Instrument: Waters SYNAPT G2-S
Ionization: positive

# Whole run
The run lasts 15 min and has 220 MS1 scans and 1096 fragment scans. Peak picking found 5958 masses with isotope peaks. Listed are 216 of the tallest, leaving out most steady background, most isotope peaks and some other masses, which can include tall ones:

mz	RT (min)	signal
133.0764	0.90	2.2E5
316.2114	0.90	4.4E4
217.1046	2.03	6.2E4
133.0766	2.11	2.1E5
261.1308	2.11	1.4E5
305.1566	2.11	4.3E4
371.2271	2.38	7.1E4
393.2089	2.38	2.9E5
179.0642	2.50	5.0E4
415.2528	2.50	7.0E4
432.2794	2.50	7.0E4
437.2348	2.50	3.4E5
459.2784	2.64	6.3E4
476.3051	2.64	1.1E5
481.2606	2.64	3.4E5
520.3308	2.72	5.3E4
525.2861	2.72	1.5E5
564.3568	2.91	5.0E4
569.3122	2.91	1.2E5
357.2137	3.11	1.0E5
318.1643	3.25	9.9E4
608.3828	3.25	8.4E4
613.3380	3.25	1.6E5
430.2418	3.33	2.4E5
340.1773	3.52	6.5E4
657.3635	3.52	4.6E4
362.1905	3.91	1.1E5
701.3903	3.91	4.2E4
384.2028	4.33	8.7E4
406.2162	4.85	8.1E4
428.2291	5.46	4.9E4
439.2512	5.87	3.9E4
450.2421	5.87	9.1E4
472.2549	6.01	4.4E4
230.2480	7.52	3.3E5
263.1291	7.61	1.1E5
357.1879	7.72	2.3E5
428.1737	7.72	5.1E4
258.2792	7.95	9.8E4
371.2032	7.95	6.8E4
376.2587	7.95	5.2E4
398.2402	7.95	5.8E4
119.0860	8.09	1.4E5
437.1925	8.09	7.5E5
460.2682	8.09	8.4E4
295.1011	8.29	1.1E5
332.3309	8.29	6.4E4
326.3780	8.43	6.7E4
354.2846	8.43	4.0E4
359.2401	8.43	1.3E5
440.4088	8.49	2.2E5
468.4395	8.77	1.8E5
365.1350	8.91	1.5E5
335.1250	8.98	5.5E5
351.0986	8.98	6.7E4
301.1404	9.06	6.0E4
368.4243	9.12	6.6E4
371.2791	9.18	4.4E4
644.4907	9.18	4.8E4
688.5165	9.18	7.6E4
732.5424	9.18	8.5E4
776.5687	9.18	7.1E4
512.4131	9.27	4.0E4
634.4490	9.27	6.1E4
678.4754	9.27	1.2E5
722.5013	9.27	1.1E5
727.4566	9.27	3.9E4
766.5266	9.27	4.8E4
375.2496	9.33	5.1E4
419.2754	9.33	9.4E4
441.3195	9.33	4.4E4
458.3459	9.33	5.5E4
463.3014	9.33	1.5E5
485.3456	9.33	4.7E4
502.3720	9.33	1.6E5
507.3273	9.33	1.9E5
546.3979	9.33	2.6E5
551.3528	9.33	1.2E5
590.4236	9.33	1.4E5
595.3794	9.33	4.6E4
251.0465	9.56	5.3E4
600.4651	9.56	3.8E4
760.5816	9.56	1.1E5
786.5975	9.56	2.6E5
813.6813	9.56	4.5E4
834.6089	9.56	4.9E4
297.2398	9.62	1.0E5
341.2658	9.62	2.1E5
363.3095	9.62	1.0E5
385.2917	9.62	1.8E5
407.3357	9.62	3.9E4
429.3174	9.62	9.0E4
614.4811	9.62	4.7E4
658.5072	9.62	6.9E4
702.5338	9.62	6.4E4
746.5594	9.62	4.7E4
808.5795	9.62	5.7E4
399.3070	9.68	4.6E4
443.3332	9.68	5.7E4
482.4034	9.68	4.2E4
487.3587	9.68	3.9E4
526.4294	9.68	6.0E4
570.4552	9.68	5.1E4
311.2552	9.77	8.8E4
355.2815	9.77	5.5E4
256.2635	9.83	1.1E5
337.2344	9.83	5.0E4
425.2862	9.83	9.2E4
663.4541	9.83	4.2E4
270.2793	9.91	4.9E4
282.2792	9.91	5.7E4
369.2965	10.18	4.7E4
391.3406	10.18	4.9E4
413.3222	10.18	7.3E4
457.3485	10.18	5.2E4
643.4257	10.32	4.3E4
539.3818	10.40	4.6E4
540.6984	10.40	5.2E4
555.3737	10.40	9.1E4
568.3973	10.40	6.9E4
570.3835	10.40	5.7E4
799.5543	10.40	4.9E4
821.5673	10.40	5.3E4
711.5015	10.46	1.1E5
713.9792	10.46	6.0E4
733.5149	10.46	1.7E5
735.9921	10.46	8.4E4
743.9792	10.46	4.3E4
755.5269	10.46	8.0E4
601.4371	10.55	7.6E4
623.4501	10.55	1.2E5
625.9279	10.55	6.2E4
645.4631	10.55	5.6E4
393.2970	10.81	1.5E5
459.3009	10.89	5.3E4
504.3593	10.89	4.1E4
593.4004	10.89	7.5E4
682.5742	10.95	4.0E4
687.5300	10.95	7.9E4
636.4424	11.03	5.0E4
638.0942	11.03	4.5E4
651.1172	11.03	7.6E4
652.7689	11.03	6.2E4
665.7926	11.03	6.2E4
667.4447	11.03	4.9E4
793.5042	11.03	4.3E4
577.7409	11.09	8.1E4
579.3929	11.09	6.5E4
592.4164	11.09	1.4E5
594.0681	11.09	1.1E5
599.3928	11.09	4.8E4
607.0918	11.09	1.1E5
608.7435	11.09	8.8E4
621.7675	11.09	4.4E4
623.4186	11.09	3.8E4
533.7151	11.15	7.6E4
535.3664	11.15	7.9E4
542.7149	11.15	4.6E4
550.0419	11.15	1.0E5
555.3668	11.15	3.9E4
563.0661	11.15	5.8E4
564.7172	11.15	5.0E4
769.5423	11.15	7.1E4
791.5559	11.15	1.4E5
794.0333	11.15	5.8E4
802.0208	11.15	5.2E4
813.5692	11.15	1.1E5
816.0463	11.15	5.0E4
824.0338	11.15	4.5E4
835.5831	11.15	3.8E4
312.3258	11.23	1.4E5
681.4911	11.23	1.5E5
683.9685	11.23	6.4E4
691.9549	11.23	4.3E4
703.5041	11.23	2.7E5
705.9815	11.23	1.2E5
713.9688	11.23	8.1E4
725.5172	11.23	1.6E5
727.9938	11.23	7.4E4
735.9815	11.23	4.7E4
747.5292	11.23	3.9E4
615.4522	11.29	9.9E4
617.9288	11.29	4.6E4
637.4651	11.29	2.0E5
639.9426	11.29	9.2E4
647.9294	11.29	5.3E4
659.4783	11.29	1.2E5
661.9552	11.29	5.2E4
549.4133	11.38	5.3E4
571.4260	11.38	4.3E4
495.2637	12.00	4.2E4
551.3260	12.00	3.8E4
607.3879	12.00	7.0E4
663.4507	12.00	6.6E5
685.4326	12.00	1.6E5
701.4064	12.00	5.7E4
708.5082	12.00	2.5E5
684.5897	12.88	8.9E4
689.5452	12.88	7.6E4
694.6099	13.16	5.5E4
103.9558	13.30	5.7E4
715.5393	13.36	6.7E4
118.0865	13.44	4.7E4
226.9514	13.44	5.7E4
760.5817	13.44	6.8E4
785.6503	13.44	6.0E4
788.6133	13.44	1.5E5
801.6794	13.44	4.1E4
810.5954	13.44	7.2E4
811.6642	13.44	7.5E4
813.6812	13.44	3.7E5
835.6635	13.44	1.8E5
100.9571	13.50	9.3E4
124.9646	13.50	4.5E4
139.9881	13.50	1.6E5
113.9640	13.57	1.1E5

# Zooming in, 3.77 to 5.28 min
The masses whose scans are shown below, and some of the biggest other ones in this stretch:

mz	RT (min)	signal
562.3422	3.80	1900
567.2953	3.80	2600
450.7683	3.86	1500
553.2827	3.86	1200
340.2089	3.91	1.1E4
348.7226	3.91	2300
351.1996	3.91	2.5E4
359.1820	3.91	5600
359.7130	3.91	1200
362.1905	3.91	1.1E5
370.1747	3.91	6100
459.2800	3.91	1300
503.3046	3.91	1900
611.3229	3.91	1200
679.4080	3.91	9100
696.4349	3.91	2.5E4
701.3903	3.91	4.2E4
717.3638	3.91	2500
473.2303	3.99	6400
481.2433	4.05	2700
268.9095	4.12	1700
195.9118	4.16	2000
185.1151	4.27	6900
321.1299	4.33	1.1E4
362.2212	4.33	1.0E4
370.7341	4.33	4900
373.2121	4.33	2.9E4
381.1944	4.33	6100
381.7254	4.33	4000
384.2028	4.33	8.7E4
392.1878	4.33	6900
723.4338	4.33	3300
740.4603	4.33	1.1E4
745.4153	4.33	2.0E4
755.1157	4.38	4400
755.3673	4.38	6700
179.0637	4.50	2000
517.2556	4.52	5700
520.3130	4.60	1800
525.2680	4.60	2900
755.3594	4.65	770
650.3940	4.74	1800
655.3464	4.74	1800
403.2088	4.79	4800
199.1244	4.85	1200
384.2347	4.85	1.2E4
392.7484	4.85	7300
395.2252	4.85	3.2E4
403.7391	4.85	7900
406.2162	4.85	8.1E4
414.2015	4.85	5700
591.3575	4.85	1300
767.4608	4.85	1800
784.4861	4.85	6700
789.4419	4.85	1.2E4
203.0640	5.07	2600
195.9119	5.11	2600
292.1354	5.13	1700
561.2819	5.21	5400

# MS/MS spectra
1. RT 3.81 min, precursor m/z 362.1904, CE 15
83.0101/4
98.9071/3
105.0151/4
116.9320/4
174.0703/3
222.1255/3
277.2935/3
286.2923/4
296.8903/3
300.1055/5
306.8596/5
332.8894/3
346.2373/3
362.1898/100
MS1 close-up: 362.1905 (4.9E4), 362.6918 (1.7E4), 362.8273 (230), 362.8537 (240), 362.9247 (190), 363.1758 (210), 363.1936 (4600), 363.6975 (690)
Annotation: Reads as multiply charged ion. This ion alone may not settle the call. Estimated probability 0.90.

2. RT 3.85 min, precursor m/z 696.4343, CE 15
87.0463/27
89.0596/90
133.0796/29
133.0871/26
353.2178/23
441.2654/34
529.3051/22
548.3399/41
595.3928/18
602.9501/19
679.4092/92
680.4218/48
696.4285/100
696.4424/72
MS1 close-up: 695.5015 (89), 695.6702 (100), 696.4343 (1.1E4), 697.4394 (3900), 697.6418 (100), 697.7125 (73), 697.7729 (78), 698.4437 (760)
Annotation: Tentative composition C30H66NO16+. A better scan would help confirm this.

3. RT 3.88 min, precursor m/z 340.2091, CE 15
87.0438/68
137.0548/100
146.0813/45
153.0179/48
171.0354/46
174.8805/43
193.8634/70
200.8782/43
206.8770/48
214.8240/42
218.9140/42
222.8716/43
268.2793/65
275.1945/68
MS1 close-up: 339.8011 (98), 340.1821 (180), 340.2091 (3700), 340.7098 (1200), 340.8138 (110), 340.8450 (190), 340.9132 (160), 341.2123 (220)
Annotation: No confident formula. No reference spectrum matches.

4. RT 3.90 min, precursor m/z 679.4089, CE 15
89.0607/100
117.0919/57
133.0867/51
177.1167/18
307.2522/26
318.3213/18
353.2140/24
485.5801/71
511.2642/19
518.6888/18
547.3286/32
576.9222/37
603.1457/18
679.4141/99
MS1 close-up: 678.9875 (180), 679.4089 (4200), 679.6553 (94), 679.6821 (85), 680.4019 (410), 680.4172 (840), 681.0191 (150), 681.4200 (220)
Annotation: Appears at about the same time as scan 2, and together they fit one molecule, C30H62O16, as [M+NH4]+ there and [M+H]+ here. Tentatively HO-PEG15-OH, OCCOCCOCCOCCOCCOCCOCCOCCOCCOCCOCCOCCOCCOCCOCCO (C30H62O16, [M+H]+).

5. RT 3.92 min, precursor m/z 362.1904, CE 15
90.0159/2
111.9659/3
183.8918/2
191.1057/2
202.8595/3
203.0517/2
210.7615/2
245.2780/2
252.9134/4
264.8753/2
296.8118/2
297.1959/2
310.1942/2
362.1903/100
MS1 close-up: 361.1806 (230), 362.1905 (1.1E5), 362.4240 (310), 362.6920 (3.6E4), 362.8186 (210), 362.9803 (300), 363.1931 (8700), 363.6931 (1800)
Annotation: Reads as multiply charged ion. This ion alone may not settle the call. Estimated probability 0.90.

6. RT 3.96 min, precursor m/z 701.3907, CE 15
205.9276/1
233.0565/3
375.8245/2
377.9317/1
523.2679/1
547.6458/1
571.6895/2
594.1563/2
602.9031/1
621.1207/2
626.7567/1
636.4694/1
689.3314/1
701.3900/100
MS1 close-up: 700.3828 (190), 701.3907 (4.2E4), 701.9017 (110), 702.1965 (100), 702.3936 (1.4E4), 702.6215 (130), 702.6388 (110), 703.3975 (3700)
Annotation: Appears at about the same time as scan 4, and together they fit one molecule, C30H62O16, as [M+H]+ there and [M+Na]+ here. The ion is then C30H62NaO16+.

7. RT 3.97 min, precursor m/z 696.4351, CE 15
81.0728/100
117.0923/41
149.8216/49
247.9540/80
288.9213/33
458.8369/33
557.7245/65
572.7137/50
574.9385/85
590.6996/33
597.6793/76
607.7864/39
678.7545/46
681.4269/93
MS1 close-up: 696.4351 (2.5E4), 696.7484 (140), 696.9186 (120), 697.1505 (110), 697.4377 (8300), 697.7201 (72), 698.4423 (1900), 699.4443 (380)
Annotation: Appears at about the same time as scan 4, and together they fit one molecule, C30H62O16, as [M+H]+ there and [M+NH4]+ here. That would make the ion C30H66NO16+.

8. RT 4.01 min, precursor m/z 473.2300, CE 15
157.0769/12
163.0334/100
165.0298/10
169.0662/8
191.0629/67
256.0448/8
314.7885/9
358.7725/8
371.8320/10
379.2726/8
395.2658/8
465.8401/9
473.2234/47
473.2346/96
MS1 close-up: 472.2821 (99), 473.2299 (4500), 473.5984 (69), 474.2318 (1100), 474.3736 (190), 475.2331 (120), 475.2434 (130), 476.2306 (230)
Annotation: Ranked ion formulas (unconfirmed): C22H37N2O7S+ 0.08. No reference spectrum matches.

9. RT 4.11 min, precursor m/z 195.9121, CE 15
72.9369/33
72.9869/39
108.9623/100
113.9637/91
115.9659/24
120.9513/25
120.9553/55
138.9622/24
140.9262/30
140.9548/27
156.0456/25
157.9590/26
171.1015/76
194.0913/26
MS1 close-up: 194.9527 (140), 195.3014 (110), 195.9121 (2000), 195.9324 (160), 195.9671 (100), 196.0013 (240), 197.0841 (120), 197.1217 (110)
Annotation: Reads as inorganic or metal-containing ion. A better scan would help confirm this. Estimated probability 0.78.

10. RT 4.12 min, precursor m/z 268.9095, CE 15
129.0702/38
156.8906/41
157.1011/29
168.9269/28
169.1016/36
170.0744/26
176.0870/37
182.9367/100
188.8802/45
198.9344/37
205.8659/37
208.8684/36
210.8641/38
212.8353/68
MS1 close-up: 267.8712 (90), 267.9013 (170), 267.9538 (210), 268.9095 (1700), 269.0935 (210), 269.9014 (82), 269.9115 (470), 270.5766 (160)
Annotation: No confident formula. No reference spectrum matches.

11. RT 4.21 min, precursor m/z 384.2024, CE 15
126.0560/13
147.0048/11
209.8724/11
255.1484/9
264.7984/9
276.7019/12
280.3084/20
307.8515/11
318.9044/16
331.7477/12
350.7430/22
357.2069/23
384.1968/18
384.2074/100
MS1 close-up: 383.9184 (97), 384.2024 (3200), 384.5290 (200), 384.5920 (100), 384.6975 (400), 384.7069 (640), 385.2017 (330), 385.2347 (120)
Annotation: Reads as multiply charged ion. This ion alone may not settle the call. Estimated probability 0.90.

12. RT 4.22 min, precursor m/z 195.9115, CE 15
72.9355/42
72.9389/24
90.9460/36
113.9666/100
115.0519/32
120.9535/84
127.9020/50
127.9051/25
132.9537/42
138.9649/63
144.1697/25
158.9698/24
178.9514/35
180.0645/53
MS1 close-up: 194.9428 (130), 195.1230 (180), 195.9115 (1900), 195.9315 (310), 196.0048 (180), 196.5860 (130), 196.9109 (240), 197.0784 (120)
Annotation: Reads as inorganic or metal-containing ion. A better scan would help confirm this. Estimated probability 0.78.

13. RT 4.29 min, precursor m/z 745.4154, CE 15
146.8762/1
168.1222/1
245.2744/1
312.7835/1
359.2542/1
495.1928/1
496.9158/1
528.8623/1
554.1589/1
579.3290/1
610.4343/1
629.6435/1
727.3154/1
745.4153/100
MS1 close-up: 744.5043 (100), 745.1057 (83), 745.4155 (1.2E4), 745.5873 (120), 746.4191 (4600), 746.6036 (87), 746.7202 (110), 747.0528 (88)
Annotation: Tentative composition C32H66NaO17+. This ion alone may not settle the call.

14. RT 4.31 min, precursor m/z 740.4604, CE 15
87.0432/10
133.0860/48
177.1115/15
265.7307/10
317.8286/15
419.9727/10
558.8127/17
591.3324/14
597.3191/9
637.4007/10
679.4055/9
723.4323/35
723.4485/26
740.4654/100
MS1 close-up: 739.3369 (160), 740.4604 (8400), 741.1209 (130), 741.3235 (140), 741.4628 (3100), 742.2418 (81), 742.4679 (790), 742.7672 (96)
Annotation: Appears at about the same time as scan 13, and the two masses fit one molecule, C32H66O17, as [M+Na]+ there and [M+NH4]+ here. That would make the ion C32H70NO17+.

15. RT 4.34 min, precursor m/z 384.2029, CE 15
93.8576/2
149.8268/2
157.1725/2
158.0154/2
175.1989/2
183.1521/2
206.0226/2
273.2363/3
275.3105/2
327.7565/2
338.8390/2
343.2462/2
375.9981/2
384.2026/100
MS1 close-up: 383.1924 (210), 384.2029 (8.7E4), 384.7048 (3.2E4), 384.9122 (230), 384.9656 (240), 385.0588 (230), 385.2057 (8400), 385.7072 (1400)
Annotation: Reads as multiply charged ion. This ion alone may not settle the call. Estimated probability 0.90.

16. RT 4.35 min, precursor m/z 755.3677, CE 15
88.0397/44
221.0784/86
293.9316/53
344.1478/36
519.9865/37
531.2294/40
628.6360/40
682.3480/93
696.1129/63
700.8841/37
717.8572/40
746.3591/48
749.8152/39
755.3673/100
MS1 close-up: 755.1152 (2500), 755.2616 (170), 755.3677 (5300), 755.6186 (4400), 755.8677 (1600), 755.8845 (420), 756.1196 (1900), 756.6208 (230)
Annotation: No confident formula. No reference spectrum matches. The spectrum may be mixed.

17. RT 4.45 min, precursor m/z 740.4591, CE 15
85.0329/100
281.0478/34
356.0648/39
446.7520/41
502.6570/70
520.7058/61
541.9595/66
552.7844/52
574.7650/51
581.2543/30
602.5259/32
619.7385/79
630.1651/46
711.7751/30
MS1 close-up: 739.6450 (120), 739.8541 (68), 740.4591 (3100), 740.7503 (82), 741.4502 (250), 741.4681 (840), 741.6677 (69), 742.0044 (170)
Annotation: Comes out with scan 13, and together they fit one molecule, C32H66O17, as [M+Na]+ there and [M+NH4]+ here. So this ion is probably C32H70NO17+.

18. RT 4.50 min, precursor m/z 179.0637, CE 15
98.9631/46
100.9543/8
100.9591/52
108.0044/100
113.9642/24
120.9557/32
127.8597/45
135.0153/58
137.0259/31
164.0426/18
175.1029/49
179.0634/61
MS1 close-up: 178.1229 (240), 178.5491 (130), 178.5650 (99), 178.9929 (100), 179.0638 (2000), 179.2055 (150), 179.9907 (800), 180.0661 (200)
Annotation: Composition C9H11N2S+; not identified further. A better scan would help confirm this. Much of the strong signal is not assigned to this ion.

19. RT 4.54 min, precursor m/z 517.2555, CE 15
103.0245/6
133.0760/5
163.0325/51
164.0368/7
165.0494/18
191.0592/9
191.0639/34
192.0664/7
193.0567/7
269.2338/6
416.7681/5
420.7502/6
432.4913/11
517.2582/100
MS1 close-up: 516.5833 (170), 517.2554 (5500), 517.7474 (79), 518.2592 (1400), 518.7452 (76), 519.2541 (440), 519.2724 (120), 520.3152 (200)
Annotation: No confident formula. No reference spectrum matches.

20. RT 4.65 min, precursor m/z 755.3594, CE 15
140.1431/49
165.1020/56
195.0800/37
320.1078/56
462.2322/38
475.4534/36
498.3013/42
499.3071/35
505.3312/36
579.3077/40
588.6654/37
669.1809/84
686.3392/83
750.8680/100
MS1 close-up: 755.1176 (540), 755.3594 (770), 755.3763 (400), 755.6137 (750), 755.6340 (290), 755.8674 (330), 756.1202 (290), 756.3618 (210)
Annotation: No confident formula. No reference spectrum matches. The spectrum may be mixed.

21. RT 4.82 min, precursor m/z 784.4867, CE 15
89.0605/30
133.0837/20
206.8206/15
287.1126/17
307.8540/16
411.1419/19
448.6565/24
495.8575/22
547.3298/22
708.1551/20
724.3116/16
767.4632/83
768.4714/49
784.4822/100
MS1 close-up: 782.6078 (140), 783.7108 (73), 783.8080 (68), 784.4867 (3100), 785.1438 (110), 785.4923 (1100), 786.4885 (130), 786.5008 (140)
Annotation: Precursor loses NH3 to 767.4632. No confident formula. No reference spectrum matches.

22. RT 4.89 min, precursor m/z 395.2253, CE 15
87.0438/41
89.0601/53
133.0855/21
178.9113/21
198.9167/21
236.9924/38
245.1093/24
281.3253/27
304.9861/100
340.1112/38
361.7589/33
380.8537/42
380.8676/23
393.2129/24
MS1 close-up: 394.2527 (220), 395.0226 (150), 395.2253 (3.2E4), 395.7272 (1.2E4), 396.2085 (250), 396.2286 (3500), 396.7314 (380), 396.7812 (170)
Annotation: No confident formula. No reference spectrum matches.

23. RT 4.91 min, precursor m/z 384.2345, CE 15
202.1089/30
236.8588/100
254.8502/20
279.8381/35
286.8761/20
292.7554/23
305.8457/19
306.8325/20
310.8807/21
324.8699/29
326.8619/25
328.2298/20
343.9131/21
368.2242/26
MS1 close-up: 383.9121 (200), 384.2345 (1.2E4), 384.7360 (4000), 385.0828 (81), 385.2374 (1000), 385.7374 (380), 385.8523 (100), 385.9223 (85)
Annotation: No confident formula. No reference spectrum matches.

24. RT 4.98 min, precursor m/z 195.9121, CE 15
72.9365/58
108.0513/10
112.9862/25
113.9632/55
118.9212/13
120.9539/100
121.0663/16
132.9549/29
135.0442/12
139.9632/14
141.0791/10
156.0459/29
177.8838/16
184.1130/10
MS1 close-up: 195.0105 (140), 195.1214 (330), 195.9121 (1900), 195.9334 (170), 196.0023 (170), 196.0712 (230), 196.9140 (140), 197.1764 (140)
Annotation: Reads as inorganic or metal-containing ion. A better scan would help confirm this. Estimated probability 0.78. The spectrum may be mixed.

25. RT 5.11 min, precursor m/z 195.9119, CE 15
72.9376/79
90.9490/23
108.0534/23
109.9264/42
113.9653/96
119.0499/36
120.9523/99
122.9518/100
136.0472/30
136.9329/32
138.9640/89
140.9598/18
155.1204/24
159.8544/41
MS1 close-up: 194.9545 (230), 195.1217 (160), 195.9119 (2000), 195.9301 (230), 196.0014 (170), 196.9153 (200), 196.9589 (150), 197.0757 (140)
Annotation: Reads as inorganic or metal-containing ion. A better scan would help confirm this. Estimated probability 0.78.

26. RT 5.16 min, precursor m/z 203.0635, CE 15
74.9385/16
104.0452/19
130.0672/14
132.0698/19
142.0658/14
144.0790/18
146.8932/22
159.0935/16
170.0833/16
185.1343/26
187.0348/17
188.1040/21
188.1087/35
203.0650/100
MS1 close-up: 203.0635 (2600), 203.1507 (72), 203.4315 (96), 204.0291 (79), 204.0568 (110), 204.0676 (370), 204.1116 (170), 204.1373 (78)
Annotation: No confident formula. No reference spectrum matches.

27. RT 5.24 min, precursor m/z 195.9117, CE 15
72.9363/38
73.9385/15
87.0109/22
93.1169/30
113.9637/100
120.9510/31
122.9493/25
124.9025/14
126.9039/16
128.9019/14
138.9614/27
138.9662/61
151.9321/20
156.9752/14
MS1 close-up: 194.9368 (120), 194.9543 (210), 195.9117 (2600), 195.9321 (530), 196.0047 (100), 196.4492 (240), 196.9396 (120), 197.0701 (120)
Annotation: Reads as inorganic or metal-containing ion. A better scan would help confirm this. Estimated probability 0.78.

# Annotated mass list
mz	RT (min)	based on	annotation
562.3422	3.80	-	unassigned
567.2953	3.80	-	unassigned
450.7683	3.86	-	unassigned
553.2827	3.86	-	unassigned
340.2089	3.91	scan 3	unassigned
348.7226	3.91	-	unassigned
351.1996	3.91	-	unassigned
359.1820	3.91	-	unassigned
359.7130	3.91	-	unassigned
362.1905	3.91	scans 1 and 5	probably a multiply charged ion, in a PEG-type series, so probably a contaminant
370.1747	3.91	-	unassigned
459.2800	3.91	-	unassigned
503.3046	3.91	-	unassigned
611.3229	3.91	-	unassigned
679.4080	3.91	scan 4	tentatively HO-PEG15-OH, C30H62O16 [M+H]+, usually a lab contaminant
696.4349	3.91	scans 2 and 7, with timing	probably [M+NH4]+ of the molecule that gives 679.4080 (tentatively HO-PEG15-OH), usually a lab contaminant
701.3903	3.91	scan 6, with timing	probably [M+Na]+ of the molecule that gives 679.4080 (tentatively HO-PEG15-OH), usually a lab contaminant
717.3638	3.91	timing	probably [M+K]+ of the molecule that gives 679.4080 (tentatively HO-PEG15-OH), usually a lab contaminant
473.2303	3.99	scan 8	unassigned
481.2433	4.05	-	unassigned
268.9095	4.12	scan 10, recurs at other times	unassigned (perhaps background, or a peak's tail)
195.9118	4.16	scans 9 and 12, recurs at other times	probably an inorganic or metal-containing ion (perhaps background, or a peak's tail)
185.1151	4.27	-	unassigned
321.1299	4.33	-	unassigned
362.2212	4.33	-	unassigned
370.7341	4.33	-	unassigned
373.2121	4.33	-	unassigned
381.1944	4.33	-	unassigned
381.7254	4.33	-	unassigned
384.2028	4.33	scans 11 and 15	probably a multiply charged ion, in a PEG-type series, so probably a contaminant
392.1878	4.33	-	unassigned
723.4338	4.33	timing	probably [M+H]+ of the molecule that gives 745.4153 (tentatively C32H66O17), in a PEG-type series, so probably a contaminant
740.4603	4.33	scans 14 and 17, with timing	probably [M+NH4]+ of the molecule that gives 745.4153 (tentatively C32H66O17), in a PEG-type series, so probably a contaminant
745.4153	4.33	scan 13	tentatively C32H66NaO17+, which with 723.4338 and 740.4603 fits [M+Na]+ of C32H66O17, in a PEG-type series, so probably a contaminant
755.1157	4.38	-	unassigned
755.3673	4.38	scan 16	unassigned
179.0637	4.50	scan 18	probably C9H11N2S+ (the spectrum may be mixed)
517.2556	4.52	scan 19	unassigned
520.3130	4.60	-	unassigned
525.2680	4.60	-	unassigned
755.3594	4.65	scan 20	unassigned
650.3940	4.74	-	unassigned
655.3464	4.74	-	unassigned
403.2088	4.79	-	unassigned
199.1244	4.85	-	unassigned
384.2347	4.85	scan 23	unassigned
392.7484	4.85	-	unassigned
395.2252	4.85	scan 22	unassigned
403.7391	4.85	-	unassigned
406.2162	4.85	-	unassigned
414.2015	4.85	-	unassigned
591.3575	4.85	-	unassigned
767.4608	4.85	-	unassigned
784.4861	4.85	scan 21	unassigned
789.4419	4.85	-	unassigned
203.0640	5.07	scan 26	unassigned
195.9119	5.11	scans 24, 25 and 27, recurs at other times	probably an inorganic or metal-containing ion (perhaps background, or a peak's tail)
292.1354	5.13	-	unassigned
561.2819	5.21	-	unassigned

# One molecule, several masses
- At 3.91 min, 4 masses probably come from one molecule, tentatively HO-PEG15-OH (C30H62O16), usually a lab contaminant: 679.4080 [M+H]+, 701.3903 [M+Na]+, 696.4349 [M+NH4]+ and 717.3638 [M+K]+.
- At 4.33 min, 3 masses probably come from one molecule, C32H66O17, in a PEG-type series, so probably a contaminant: 745.4153 [M+Na]+, 723.4338 [M+H]+ and 740.4603 [M+NH4]+.